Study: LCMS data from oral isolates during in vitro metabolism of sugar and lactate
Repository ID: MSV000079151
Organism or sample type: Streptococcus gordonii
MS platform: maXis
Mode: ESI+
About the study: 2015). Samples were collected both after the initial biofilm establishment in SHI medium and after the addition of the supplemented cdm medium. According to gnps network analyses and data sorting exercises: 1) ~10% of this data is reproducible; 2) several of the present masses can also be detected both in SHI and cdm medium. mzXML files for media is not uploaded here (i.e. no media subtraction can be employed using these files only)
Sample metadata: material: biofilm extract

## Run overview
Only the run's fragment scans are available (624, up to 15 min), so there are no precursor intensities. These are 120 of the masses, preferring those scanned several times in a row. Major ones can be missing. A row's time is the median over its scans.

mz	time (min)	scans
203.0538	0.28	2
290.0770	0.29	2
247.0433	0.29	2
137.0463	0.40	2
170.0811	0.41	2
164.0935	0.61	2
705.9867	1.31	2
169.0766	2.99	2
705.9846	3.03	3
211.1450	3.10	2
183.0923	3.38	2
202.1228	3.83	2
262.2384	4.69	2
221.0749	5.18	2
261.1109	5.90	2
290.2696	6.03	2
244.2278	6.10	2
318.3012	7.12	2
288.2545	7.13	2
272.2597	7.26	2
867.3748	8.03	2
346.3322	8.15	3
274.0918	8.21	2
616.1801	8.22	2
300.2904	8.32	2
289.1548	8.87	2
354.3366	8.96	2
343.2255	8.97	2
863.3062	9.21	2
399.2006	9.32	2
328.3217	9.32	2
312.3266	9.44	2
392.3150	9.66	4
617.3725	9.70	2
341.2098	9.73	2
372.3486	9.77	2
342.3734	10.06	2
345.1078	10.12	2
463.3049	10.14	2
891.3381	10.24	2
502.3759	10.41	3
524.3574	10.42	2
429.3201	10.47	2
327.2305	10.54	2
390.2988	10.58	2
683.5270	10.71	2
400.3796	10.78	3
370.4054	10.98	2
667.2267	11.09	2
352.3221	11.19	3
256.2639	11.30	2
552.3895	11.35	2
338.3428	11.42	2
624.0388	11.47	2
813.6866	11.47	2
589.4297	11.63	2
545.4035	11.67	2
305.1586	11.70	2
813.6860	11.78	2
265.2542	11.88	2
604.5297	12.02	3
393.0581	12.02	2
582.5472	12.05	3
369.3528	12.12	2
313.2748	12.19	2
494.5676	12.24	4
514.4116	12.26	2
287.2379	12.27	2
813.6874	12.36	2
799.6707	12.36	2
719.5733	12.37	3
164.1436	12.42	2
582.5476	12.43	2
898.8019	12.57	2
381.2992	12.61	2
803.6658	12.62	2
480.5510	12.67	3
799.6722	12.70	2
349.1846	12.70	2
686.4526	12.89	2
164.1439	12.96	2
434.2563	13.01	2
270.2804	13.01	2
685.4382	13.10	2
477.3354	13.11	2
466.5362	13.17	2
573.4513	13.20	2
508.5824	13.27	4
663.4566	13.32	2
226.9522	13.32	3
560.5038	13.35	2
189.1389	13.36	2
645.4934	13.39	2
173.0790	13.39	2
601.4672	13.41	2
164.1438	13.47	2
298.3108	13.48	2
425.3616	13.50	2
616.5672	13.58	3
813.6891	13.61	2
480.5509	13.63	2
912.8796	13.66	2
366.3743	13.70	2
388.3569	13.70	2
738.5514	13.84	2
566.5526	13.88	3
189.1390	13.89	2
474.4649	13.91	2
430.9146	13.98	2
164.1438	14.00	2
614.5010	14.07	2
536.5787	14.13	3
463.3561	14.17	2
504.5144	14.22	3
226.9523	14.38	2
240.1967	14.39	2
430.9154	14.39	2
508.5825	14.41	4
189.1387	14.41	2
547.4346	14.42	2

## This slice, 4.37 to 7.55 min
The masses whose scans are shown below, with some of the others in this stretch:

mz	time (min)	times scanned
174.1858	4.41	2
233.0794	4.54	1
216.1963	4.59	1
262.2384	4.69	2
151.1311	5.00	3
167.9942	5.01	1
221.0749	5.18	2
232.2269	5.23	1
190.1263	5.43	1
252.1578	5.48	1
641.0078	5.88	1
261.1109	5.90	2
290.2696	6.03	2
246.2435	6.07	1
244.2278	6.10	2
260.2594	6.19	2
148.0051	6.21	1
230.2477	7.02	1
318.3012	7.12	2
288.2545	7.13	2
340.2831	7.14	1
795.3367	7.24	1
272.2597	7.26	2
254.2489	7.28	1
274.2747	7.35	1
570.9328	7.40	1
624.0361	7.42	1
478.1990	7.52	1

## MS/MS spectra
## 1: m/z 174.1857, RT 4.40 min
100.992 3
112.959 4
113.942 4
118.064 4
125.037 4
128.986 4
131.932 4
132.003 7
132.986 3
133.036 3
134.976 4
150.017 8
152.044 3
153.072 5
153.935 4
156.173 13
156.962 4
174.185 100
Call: Ion formula probably C10H24NO+. This scan alone may not settle the call.

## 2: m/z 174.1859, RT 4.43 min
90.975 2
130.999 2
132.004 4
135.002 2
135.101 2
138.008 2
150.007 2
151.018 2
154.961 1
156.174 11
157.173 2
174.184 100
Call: Ion formula probably C10H24NO+.

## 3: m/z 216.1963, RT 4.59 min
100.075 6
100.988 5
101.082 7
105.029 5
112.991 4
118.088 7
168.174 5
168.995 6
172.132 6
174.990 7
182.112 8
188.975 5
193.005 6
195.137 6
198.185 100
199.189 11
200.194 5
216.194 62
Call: Ion formula probably C12H26NO2+.
Annotated peaks:
  216.194 C12H26NO2+ (precursor)
  198.185 C12H24NO+ (loss of H2O)
  172.132 C9H18NO2+ (loss of C3H8)
  168.174 C11H22N+ (loss of CH4O2)
  100.075 C5H10NO+ (loss of C7H16O)

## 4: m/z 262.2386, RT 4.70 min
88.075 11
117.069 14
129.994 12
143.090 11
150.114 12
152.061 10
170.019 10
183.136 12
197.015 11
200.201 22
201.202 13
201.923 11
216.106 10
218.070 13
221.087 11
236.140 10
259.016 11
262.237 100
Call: Ion formula probably C14H32NO3+.

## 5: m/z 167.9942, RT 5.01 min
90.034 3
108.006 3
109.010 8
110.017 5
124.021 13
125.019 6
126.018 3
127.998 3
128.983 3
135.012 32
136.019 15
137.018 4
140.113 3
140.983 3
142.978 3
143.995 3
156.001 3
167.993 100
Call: [M+H]+ of C7H5NS2, probably 2-Mercaptobenzothiazole, Sc1nc2ccccc2s1. Likely class: Benzothiazoles.
Structure candidates for C7H5NS2 [M+H]+, most likely first:
  2-Mercaptobenzothiazole, Sc1nc2ccccc2s1 (0.87)
  not listed (0.13)
Annotated peaks:
  167.993 C7H6NS2+ (precursor)
  140.983 C6H5S2+ (loss of HCN)
  136.019 C7H6NS+ (loss of S)
  128.983 C5H5S2+ (loss of C2HN)
  124.021 C6H6NS+ (loss of CS)
  109.010 C6H5S+ (loss of CHNS)
  90.034 C6H4N+ (loss of CH2S2)

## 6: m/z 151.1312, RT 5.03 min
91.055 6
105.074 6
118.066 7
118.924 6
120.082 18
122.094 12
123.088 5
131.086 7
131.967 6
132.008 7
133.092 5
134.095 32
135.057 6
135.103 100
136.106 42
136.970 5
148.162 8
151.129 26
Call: Ion formula probably C10H16N+. What was isolated is the M+1 isotope of that ion.

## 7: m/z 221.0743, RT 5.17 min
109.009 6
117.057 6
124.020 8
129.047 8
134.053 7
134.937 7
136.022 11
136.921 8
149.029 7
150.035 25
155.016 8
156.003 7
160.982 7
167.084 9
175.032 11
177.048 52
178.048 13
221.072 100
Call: [M+H]+ of C11H12N2OS, probably 2-(4-Morpholinyl)benzothiazole, c1ccc2sc(N3CCOCC3)nc2c1. Likely class: Benzothiazoles.
Structure candidates for C11H12N2OS [M+H]+, most likely first:
  2-(4-Morpholinyl)benzothiazole, c1ccc2sc(N3CCOCC3)nc2c1 (0.83)
  not listed (0.17)
Annotated peaks:
  221.072 C11H13N2OS+ (precursor)
  177.048 C9H9N2S+ (loss of C2H4O)
  175.032 C9H7N2S+ (loss of C2H6O)
  136.022 C7H6NS+ from *c1nc2ccccc2s1
  129.047 C5H9N2S+ (loss of C6H4O)
  124.020 C6H6NS+ (loss of C5H7NO)
  109.009 C6H5S+ (loss of C5H8N2O)

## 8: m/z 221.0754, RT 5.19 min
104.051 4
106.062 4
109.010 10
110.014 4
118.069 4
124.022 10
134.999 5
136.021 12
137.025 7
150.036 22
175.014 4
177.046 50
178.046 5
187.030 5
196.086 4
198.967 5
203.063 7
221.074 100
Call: [M+H]+ of C11H12N2OS, probably 2-(4-Morpholinyl)benzothiazole, c1ccc2sc(N3CCOCC3)nc2c1. Likely class: Benzothiazoles.
Structure candidates for C11H12N2OS [M+H]+, most likely first:
  2-(4-Morpholinyl)benzothiazole, c1ccc2sc(N3CCOCC3)nc2c1 (0.88)
  not listed (0.12)
Annotated peaks:
  221.074 C11H13N2OS+ (precursor)
  203.063 C11H11N2S+ (loss of H2O)
  187.030 C10H7N2S+
  177.046 C9H9N2S+ (loss of C2H4O)
  150.036 C8H8NS+ (loss of C3H5NO)
  136.021 C7H6NS+ from *c1nc2ccccc2s1
  124.022 C6H6NS+ (loss of C5H7NO)
  109.010 C6H5S+ (loss of C5H8N2O)
  104.051 C7H6N+ (loss of C4H7NOS)

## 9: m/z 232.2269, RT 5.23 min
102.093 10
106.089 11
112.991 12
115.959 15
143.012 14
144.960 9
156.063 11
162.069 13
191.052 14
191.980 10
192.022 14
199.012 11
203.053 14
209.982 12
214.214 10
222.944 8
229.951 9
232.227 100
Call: Composition C13H30NO2+; not identified further. This scan alone may not settle the call. Much of the strong signal is not assigned to this ion.

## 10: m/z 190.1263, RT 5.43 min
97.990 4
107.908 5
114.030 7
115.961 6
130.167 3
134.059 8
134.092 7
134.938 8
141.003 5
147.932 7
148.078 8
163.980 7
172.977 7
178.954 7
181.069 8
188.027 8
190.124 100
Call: Ion formula probably C9H20NOS+. This scan alone may not settle the call.

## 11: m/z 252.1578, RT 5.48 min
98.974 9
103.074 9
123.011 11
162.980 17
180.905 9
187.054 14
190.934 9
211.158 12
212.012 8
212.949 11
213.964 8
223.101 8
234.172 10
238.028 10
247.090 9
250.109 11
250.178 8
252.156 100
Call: Composition C12H23NNaO3+; not identified further. This ion alone may not settle the call.

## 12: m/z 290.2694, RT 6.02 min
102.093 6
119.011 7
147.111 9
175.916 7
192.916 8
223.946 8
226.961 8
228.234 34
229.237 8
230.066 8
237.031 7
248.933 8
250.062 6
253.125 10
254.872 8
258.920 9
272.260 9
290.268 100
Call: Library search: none. No confident formula. By mass alone: 102.093 C5H12NO+.

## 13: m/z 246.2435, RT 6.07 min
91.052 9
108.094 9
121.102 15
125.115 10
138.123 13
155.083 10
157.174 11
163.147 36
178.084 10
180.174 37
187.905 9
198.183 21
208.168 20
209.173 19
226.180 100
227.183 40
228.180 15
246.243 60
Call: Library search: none. No confident formula.

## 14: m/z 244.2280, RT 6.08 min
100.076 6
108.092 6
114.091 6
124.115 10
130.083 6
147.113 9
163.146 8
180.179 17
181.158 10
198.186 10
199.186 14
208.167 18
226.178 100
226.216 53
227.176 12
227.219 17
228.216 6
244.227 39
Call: Ion formula probably C14H30NO2+. Much of the strong signal is not assigned to this ion.

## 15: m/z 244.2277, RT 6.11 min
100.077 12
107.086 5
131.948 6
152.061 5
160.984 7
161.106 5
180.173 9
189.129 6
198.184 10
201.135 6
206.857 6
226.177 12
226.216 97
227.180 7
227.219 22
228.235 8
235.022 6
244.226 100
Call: C14H30NO2+; most likely C14H29NO2 as [M+H]+. No structure assigned.
Annotated peaks:
  244.226 C14H30NO2+ (precursor)
  226.216 C14H28NO+ (loss of H2O)
  198.184 C12H24NO+ (loss of C2H6O)
  180.173 C12H22N+
  107.086 C8H11+
  100.077 C5H10NO+ (loss of C9H20O)

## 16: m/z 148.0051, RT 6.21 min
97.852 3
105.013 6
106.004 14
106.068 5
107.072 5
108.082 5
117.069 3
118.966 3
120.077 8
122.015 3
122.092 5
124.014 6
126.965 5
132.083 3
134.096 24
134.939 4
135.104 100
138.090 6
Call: Ion formula probably C2H7NNaO3S+. Much of the strong signal is not assigned to this ion.

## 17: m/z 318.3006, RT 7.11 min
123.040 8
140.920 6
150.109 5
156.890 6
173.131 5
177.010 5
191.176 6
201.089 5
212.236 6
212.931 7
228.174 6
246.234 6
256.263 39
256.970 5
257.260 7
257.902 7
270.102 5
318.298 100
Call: Ion formula probably C18H40NO3+.

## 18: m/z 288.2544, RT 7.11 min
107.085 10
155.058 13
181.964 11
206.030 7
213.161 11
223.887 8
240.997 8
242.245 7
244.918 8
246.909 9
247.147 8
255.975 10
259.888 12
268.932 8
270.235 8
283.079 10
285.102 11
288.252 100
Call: Composition C16H34NO3+; not identified further. This scan alone may not settle the call.

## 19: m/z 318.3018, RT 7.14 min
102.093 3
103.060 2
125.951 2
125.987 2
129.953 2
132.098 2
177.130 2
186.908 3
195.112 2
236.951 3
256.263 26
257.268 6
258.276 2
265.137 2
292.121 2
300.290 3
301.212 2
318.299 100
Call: Ion formula probably C18H40NO3+. Likely class: Organonitrogen compounds.
Annotated peaks:
  318.299 C18H40NO3+ (precursor)
  300.290 C18H38NO2+ (loss of H2O)
  258.276 C16H36NO+ (loss of C2H4O2)
  256.263 C16H34NO+ (loss of C2H6O2)

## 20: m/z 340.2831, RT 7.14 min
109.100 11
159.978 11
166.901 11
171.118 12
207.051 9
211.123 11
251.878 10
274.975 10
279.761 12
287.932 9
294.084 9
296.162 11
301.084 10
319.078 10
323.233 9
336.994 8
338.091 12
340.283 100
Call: Ion formula probably C18H39NNaO3+. This ion alone may not settle the call.

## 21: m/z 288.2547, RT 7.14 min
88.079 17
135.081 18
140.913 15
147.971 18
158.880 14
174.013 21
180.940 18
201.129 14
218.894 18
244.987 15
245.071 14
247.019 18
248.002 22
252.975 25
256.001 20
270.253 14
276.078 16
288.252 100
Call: Ion formula probably C16H34NO3+. This scan alone may not settle the call. Much of the strong signal is not assigned to this ion.

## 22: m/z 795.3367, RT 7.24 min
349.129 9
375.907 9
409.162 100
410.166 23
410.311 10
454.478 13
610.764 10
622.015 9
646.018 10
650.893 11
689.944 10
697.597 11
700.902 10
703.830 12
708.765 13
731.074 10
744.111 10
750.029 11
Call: Ion formula probably C44H52NaO12+. This ion alone may not settle the call.

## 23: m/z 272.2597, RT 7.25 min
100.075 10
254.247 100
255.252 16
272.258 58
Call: C16H34NO2+; most likely C16H33NO2 as [M+H]+. No structure assigned.
Structure candidates for C16H33NO2 [M+H]+, most likely first:
  CCCCCCCCCCCCN1CCOC(O)C1 (in silico) (0.11)
  not listed (0.89)
Annotated peaks:
  272.258 C16H34NO2+ (precursor)
  254.247 C16H32NO+ (loss of H2O)
  100.075 C5H10NO+ (loss of C11H24O)

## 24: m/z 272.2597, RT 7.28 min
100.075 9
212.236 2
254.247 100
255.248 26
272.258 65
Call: C16H34NO2+; most likely C16H33NO2 as [M+H]+. No structure assigned. This scan alone may not settle the call.
Annotated peaks:
  272.258 C16H34NO2+ (precursor)
  254.247 C16H32NO+ (loss of H2O)
  100.075 C5H10NO+ (loss of C11H24O)

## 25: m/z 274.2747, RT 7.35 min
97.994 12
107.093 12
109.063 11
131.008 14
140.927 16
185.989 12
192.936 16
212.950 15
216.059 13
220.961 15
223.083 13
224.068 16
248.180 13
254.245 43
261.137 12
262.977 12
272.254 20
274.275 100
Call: Ion formula probably C16H36NO2+. Much of the strong signal is not assigned to this ion.

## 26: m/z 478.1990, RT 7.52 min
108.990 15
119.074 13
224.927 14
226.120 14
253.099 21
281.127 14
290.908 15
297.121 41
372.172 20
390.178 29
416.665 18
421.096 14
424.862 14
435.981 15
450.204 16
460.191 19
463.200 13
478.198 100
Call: Ion formula probably C26H28N3O6+. This scan alone may not settle the call.
Annotated peaks:
  478.198 C26H28N3O6+ (precursor)
  460.191 C26H26N3O5+ (loss of H2O)
  450.204 C25H28N3O5+ (loss of CO)
  372.172 C23H22N3O2+ (loss of C3H6O4)
  297.121 C17H17N2O3+ (loss of C9H11NO3)
  281.127 C17H17N2O2+ (loss of C9H11NO4)

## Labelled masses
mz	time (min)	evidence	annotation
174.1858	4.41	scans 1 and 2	tentatively C10H24NO+
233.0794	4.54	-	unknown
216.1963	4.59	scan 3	tentatively C12H26NO2+
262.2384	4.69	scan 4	tentatively C14H32NO3+
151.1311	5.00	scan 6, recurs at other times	perhaps an isotope peak of C10H16N+ (perhaps background, or a peak's tail)
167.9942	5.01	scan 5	likely 2-Mercaptobenzothiazole, C7H5NS2 [M+H]+, usually a lab contaminant
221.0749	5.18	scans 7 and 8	likely 2-(4-Morpholinyl)benzothiazole, C11H12N2OS [M+H]+, usually a lab contaminant
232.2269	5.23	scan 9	probably C13H30NO2+ (the spectrum may be mixed)
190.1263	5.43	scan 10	tentatively C9H20NOS+
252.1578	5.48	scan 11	probably C12H23NNaO3+
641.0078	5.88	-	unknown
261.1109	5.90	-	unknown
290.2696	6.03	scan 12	unknown
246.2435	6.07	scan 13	unknown
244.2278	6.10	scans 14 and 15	probably C14H29NO2 [M+H]+
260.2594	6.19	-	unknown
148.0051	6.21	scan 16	tentatively C2H7NNaO3S+ (the spectrum may be mixed)
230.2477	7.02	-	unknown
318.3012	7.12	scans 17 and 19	tentatively C18H40NO3+
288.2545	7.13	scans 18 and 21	probably C16H34NO3+
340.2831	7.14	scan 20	tentatively C18H39NNaO3+
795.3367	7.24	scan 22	tentatively C44H52NaO12+
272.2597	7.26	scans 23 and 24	probably C16H33NO2 [M+H]+
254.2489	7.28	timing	probably [M+H-H2O]+ of the molecule that gives 272.2597 (C16H33NO2)
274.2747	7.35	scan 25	tentatively C16H36NO2+ (the spectrum may be mixed)
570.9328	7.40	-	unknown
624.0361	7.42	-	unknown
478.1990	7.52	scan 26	tentatively C26H28N3O6+

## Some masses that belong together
- At 7.26 min, 2 masses probably come from one molecule, C16H33NO2: 272.2597 [M+H]+ and 254.2489 [M+H-H2O]+.